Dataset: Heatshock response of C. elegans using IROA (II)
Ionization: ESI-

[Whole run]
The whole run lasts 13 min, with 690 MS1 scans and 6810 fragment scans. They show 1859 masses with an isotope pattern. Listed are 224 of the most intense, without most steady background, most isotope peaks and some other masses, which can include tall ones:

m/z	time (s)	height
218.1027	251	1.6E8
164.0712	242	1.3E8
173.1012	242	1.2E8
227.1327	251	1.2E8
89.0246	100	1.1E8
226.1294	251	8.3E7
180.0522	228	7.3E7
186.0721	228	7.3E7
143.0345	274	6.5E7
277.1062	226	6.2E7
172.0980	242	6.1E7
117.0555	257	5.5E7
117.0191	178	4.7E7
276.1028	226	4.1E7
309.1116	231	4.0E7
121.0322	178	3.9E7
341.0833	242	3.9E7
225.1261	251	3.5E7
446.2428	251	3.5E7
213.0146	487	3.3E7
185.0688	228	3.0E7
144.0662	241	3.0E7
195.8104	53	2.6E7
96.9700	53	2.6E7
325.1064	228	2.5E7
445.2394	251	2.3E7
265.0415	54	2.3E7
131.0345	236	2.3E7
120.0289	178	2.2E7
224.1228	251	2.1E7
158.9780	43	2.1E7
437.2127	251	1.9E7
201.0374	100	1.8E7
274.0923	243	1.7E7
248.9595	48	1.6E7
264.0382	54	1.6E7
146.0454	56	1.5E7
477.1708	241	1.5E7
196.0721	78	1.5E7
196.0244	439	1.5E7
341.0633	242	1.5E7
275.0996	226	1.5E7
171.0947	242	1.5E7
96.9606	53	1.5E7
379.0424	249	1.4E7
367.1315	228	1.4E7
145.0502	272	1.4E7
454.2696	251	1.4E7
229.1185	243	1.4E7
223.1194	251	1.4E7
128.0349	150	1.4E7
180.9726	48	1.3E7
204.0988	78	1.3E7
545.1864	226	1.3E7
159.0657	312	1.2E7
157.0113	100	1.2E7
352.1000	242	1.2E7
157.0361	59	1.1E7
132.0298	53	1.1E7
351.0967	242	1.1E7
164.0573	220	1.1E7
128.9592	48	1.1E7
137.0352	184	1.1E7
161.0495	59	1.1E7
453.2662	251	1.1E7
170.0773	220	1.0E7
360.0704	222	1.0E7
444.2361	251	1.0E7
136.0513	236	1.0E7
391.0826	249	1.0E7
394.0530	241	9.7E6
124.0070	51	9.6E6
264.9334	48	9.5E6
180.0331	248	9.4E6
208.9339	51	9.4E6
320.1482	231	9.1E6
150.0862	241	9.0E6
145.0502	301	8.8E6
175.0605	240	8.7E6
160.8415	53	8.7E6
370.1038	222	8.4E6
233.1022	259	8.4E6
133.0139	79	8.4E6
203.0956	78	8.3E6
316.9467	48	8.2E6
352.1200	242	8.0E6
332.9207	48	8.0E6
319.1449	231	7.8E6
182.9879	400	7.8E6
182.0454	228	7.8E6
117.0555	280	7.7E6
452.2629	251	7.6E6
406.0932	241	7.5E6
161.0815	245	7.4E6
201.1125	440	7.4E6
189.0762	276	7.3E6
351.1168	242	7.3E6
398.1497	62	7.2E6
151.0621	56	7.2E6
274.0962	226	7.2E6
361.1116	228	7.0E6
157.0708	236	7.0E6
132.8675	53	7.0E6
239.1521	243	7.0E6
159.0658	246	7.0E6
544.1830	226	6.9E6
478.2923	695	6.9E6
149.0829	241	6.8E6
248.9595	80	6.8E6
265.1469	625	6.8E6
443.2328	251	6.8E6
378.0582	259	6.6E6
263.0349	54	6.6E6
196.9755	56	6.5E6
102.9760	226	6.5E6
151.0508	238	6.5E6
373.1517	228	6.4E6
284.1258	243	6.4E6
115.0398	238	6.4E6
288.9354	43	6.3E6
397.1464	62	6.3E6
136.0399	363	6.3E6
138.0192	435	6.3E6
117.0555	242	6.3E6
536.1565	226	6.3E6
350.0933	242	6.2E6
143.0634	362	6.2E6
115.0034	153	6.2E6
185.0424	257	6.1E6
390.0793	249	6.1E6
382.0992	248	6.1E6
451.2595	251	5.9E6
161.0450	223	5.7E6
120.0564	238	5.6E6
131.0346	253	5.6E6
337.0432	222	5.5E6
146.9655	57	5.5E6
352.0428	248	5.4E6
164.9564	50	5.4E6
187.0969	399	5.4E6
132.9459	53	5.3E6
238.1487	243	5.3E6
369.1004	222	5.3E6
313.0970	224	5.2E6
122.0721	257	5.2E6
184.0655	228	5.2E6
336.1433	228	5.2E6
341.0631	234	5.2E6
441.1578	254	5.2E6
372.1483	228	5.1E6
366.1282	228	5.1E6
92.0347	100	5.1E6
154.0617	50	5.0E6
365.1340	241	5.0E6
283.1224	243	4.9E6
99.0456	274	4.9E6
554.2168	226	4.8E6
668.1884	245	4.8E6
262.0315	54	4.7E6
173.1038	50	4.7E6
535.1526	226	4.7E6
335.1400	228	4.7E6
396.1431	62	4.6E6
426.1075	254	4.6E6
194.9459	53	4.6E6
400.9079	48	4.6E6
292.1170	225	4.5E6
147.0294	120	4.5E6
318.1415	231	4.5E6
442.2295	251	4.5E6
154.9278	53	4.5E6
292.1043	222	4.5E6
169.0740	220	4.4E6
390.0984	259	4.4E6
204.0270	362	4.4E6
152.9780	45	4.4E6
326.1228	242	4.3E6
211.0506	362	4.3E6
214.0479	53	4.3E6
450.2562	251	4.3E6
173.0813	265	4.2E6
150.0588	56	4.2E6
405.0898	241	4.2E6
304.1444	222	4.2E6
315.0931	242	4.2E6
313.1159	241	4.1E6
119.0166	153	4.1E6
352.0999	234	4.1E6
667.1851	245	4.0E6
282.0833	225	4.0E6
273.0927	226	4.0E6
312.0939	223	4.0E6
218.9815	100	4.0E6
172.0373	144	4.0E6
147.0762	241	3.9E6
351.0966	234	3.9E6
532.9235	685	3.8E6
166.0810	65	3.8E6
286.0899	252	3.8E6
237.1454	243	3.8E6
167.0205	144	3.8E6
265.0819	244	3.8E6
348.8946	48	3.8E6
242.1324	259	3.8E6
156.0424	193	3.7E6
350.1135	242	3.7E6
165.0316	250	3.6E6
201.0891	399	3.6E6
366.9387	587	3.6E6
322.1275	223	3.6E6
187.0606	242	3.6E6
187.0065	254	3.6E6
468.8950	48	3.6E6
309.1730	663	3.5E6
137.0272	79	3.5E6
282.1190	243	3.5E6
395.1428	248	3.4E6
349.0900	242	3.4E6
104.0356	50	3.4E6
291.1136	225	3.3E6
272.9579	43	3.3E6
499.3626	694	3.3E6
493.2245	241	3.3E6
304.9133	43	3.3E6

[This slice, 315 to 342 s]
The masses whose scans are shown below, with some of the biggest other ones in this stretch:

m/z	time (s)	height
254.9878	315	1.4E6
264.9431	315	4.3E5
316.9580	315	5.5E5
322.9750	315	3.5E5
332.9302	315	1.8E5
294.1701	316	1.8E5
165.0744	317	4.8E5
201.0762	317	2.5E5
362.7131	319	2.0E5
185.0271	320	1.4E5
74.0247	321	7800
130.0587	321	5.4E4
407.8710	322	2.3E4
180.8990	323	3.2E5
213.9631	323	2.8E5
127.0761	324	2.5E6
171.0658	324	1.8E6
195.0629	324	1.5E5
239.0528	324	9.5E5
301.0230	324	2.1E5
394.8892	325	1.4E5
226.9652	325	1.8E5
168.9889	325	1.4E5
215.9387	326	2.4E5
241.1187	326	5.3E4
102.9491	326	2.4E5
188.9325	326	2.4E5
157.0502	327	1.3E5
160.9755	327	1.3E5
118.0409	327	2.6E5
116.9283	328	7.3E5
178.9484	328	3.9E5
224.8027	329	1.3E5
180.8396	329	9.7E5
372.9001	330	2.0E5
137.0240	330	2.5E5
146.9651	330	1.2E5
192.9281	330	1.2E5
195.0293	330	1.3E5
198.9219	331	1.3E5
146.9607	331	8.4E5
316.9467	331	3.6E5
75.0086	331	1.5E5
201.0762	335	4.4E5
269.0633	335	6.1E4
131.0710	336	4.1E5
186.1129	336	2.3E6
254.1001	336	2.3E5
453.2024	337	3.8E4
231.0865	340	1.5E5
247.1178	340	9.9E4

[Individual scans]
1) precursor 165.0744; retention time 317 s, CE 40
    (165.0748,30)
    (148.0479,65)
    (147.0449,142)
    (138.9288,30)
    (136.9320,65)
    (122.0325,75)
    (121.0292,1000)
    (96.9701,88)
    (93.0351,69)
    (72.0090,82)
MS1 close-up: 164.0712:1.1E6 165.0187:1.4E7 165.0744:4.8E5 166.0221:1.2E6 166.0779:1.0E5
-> Ion C9H10NO2-, likely [M-H]- of C9H11NO2; structure open. What was isolated is the M+1 isotope of that ion. The spectrum may be mixed.

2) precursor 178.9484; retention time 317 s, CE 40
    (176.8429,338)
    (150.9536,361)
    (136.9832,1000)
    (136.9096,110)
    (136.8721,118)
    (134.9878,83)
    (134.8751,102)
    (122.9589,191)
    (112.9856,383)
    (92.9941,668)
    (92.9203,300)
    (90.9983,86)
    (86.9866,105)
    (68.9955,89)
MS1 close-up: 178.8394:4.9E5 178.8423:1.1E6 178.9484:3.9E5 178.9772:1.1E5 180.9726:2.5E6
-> Likely inorganic or metal-containing ion. The spectrum may be mixed.

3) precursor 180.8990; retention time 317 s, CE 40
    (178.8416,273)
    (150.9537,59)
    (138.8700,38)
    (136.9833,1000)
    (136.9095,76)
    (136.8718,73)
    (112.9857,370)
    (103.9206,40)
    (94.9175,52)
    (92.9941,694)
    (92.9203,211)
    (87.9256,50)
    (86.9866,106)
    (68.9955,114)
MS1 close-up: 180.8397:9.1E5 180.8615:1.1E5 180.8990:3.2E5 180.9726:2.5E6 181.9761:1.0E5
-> Likely inorganic or metal-containing ion. The spectrum may be mixed.

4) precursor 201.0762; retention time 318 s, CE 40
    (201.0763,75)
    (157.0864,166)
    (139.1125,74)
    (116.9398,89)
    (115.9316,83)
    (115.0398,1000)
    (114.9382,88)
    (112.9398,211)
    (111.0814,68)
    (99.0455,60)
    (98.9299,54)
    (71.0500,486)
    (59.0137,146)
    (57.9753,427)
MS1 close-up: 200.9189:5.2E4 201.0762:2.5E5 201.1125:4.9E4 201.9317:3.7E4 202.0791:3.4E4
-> Composition C9H13O5-; not identified further.
Peak formulas, by exact mass:
- m/z 201.0763 precursor
- m/z 157.0864 C8H13O3-
- m/z 115.0398 C5H7O3-
- m/z 111.0814 C7H11O-
- m/z 99.0455 C5H7O2-
- m/z 71.0500 C4H7O-
- m/z 59.0137 C2H3O2-

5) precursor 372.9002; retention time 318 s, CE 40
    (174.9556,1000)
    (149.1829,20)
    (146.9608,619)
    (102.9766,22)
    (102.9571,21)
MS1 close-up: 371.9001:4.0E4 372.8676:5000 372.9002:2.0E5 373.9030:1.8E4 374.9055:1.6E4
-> Likely inorganic or metal-containing ion.

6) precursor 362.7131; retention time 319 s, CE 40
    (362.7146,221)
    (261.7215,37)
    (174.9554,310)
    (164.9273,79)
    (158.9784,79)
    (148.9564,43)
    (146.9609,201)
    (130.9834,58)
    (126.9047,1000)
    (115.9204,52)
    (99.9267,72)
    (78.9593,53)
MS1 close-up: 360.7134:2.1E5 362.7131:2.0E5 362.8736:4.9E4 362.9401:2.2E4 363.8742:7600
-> Likely inorganic or metal-containing ion.

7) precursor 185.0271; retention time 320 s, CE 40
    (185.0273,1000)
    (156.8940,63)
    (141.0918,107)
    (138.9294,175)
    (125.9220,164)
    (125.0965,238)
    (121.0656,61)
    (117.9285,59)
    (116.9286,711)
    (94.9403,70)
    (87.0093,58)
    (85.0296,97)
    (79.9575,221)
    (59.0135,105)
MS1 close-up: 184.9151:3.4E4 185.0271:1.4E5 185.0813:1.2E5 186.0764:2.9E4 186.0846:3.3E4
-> Unknown. The spectrum may be mixed.

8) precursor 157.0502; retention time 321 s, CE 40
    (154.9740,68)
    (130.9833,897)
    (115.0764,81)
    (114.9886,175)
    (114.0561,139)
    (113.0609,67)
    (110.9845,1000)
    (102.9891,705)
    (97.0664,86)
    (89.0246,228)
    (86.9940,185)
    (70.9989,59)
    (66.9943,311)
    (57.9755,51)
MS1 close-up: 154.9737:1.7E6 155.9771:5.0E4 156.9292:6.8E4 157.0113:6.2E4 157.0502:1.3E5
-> Tentative composition C7H9O4-. Much of the strong signal is not assigned to this ion. The spectrum may be mixed.

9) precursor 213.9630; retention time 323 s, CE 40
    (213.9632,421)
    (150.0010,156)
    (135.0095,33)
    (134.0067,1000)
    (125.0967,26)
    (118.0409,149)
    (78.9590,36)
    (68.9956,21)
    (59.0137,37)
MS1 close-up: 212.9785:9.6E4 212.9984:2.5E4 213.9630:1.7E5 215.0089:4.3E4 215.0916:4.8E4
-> Losses from the precursor: SO3 to 134.0067. Candidate ion formulas, none certain: C7H4NO3S2-, score 0.70. If right, neutral C7H5NO3S2, [M-H]-. If C7H4NO3S2-: assigned ions: 150.0010 C7H4NOS-, 134.0067 C7H4NS-.

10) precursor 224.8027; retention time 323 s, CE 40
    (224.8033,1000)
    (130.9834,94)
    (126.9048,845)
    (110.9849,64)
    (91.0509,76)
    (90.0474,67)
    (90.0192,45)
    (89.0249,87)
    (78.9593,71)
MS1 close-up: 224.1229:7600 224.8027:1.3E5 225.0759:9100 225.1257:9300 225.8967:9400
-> Likely inorganic or metal-containing ion.

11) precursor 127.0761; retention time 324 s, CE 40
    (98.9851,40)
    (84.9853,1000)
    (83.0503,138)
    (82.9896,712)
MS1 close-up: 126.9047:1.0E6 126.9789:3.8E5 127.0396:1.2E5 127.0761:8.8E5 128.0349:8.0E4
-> Ion C7H11O2-, likely [M-H]- of C7H12O2; structure open. The spectrum may be mixed.

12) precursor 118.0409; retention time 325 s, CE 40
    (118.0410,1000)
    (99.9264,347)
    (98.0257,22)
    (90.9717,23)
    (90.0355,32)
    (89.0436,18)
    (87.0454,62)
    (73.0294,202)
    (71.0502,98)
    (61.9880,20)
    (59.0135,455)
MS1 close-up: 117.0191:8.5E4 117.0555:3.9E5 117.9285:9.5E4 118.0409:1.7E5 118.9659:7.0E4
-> Unassigned.

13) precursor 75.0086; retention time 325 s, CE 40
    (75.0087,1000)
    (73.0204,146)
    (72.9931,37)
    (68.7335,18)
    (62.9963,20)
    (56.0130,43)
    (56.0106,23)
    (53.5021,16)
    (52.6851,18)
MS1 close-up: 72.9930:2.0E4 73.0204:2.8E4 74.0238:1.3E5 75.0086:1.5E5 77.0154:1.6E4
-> Tentative composition C2H3O3-.

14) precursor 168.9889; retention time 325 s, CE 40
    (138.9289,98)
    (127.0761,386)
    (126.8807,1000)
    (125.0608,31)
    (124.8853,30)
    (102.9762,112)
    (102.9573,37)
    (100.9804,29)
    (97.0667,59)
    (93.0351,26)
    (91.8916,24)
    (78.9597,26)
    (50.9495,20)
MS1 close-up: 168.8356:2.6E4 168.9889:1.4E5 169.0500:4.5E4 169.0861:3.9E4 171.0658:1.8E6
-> Likely inorganic or metal-containing ion.

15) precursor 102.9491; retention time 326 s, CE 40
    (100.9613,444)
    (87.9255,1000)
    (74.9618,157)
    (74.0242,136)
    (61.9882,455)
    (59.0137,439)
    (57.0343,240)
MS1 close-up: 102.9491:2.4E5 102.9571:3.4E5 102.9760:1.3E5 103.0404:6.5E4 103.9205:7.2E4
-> No annotation. The spectrum may be mixed.

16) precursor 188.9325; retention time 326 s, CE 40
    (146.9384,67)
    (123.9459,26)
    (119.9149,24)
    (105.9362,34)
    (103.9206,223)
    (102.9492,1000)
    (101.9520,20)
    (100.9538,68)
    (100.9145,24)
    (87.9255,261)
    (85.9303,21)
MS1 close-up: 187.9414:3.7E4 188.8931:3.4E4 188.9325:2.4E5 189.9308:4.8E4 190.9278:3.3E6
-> Likely inorganic or metal-containing ion.

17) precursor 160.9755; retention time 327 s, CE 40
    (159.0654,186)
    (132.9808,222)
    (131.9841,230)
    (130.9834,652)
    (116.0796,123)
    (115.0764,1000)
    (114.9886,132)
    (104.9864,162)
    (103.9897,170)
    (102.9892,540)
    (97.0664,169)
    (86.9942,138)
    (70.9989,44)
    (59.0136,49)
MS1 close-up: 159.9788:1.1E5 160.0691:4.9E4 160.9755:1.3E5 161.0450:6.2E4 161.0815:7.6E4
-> Unassigned. The spectrum may be mixed.

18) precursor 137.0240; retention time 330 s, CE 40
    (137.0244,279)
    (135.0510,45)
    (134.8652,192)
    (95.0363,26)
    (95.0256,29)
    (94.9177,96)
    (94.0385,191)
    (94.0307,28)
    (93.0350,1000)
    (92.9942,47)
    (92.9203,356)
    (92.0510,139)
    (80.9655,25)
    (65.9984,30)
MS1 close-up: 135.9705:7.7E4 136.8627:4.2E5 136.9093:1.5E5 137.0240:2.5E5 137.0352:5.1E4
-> Ion C7H5O3-, likely [M-H]- of C7H6O3; structure open.
Ranked candidates for C7H6O3 [M-H]-:
- Salicylic acid, O=C(O)c1ccccc1O (19%)
- 4-oxocyclohexa-2,5-diene-1-carboxylic acid, O=C1C=CC(C(=O)O)C=C1 (18%)
- 3-hydroxybenzoic acid, O=C(O)c1cccc(O)c1 (4%)
- none of these (59%)
Peak formulas, by exact mass:
- m/z 137.0244 precursor
- m/z 93.0350 C6H5O-

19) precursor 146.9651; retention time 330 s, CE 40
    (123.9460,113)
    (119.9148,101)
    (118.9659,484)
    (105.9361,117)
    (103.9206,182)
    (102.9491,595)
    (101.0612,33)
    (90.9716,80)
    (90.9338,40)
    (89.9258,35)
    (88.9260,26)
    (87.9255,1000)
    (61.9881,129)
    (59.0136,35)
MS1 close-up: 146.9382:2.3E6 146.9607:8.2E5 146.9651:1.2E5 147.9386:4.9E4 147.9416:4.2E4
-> Likely inorganic or metal-containing ion. The spectrum may be mixed.

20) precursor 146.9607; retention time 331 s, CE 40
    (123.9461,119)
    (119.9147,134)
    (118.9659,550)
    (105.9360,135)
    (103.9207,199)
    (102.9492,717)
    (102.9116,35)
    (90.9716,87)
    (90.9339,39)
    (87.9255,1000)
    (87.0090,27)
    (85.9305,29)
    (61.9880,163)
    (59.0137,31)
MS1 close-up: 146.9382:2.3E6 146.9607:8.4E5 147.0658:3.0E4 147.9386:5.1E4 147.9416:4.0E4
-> Likely inorganic or metal-containing ion. The spectrum may be mixed.

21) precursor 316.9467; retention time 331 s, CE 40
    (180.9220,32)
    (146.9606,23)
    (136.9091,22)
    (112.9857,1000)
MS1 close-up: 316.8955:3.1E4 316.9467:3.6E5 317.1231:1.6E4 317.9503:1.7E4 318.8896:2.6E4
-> Likely inorganic or metal-containing ion.

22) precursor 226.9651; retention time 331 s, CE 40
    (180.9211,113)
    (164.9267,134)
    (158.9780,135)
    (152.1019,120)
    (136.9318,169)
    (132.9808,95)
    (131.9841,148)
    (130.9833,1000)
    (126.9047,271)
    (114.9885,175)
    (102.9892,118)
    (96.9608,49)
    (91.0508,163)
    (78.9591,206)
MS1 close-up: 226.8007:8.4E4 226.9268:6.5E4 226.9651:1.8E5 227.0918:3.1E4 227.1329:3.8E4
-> Likely inorganic or metal-containing ion. The spectrum may be mixed.

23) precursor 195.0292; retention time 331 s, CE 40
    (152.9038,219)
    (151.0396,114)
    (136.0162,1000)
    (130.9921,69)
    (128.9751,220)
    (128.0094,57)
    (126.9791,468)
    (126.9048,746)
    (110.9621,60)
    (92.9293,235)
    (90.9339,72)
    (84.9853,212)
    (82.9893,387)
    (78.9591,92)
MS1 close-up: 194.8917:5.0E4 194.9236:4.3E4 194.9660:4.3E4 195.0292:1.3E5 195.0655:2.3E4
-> Composition C9H7O5-; not identified further. Much of the strong signal is not assigned to this ion. The spectrum may be mixed.

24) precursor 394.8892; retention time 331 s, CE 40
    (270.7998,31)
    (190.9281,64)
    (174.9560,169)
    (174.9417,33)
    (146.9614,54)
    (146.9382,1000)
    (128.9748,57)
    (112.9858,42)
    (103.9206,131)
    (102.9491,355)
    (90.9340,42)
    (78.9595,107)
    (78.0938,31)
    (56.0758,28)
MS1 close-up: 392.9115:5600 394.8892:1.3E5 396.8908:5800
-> Likely inorganic or metal-containing ion.

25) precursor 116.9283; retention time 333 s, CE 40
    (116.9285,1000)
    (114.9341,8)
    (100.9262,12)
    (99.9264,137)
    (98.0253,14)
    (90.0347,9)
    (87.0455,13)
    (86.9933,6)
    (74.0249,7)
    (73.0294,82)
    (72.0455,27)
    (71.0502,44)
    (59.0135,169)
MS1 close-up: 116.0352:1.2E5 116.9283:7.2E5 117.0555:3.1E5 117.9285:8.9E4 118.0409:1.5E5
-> Unassigned.

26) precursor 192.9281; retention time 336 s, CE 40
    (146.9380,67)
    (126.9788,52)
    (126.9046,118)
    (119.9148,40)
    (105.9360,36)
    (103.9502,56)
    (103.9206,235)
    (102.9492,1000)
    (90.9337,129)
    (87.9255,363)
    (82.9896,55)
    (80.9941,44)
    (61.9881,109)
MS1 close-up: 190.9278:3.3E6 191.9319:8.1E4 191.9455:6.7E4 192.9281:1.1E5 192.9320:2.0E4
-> Likely inorganic or metal-containing ion.

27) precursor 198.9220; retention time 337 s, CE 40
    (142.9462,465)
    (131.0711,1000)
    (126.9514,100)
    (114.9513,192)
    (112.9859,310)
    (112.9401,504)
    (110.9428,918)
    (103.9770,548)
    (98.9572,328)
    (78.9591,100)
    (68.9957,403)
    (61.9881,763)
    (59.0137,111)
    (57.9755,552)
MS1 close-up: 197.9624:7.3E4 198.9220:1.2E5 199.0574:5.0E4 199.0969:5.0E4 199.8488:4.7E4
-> Likely inorganic or metal-containing ion. The spectrum may be mixed.

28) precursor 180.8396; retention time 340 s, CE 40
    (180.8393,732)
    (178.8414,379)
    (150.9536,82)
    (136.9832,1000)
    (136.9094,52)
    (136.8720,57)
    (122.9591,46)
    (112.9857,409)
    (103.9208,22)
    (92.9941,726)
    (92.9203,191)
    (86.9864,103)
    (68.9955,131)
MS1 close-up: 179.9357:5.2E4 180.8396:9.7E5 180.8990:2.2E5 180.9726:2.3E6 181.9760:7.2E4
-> Likely inorganic or metal-containing ion. The spectrum may be mixed.

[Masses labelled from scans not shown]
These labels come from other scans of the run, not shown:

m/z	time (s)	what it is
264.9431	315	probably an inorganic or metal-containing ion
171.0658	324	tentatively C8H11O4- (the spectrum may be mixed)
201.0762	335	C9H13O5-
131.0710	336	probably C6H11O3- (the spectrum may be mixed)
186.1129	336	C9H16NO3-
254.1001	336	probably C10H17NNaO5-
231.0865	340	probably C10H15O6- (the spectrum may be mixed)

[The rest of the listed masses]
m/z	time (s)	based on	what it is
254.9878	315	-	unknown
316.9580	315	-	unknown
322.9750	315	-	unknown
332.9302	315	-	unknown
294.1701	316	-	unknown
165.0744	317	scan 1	perhaps an isotope peak of C9H10NO2-
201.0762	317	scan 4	C9H13O5-
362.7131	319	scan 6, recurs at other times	probably an inorganic or metal-containing ion (perhaps background, or a peak's tail)
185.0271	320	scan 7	unknown
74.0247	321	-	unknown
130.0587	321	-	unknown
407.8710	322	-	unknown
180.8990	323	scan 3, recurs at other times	probably an inorganic or metal-containing ion (perhaps background, or a peak's tail)
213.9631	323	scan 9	unknown
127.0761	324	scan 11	probably C7H12O2 [M-H]- (the spectrum may be mixed)
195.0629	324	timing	probably [M-H+HCOONa]- of the molecule that gives 127.0761 (C7H12O2)
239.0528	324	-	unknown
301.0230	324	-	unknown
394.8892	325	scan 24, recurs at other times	probably an inorganic or metal-containing ion (perhaps background, or a peak's tail)
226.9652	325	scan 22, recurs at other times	probably an inorganic or metal-containing ion (perhaps background, or a peak's tail)
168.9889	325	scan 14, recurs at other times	probably an inorganic or metal-containing ion (perhaps background, or a peak's tail)
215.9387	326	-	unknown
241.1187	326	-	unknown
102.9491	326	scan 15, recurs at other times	unknown (perhaps background, or a peak's tail)
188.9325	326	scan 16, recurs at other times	probably an inorganic or metal-containing ion (perhaps background, or a peak's tail)
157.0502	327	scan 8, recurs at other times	tentatively C7H9O4- (the spectrum may be mixed) (perhaps background, or a peak's tail)
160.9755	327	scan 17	unknown
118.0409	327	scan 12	unknown
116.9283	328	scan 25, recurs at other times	unknown (perhaps background, or a peak's tail)
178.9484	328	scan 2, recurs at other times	probably an inorganic or metal-containing ion (perhaps background, or a peak's tail)
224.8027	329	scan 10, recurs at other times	probably an inorganic or metal-containing ion (perhaps background, or a peak's tail)
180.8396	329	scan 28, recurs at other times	probably an inorganic or metal-containing ion (perhaps background, or a peak's tail)
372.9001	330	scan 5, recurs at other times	probably an inorganic or metal-containing ion (perhaps background, or a peak's tail)
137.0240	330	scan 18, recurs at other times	probably C7H6O3 [M-H]- (perhaps background, or a peak's tail)
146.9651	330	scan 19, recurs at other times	probably an inorganic or metal-containing ion (perhaps background, or a peak's tail)
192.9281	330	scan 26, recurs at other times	probably an inorganic or metal-containing ion (perhaps background, or a peak's tail)
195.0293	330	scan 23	probably C9H7O5- (the spectrum may be mixed)
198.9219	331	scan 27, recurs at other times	probably an inorganic or metal-containing ion (perhaps background, or a peak's tail)
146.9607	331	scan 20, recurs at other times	probably an inorganic or metal-containing ion (perhaps background, or a peak's tail)
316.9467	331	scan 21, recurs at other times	probably an inorganic or metal-containing ion (perhaps background, or a peak's tail)
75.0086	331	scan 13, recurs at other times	tentatively C2H3O3- (perhaps background, or a peak's tail)
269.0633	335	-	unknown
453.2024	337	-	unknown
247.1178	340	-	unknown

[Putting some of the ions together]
- At 324 s, 2 masses probably come from one molecule, C7H12O2: 127.0761 [M-H]- and 195.0629 [M-H+HCOONa]-.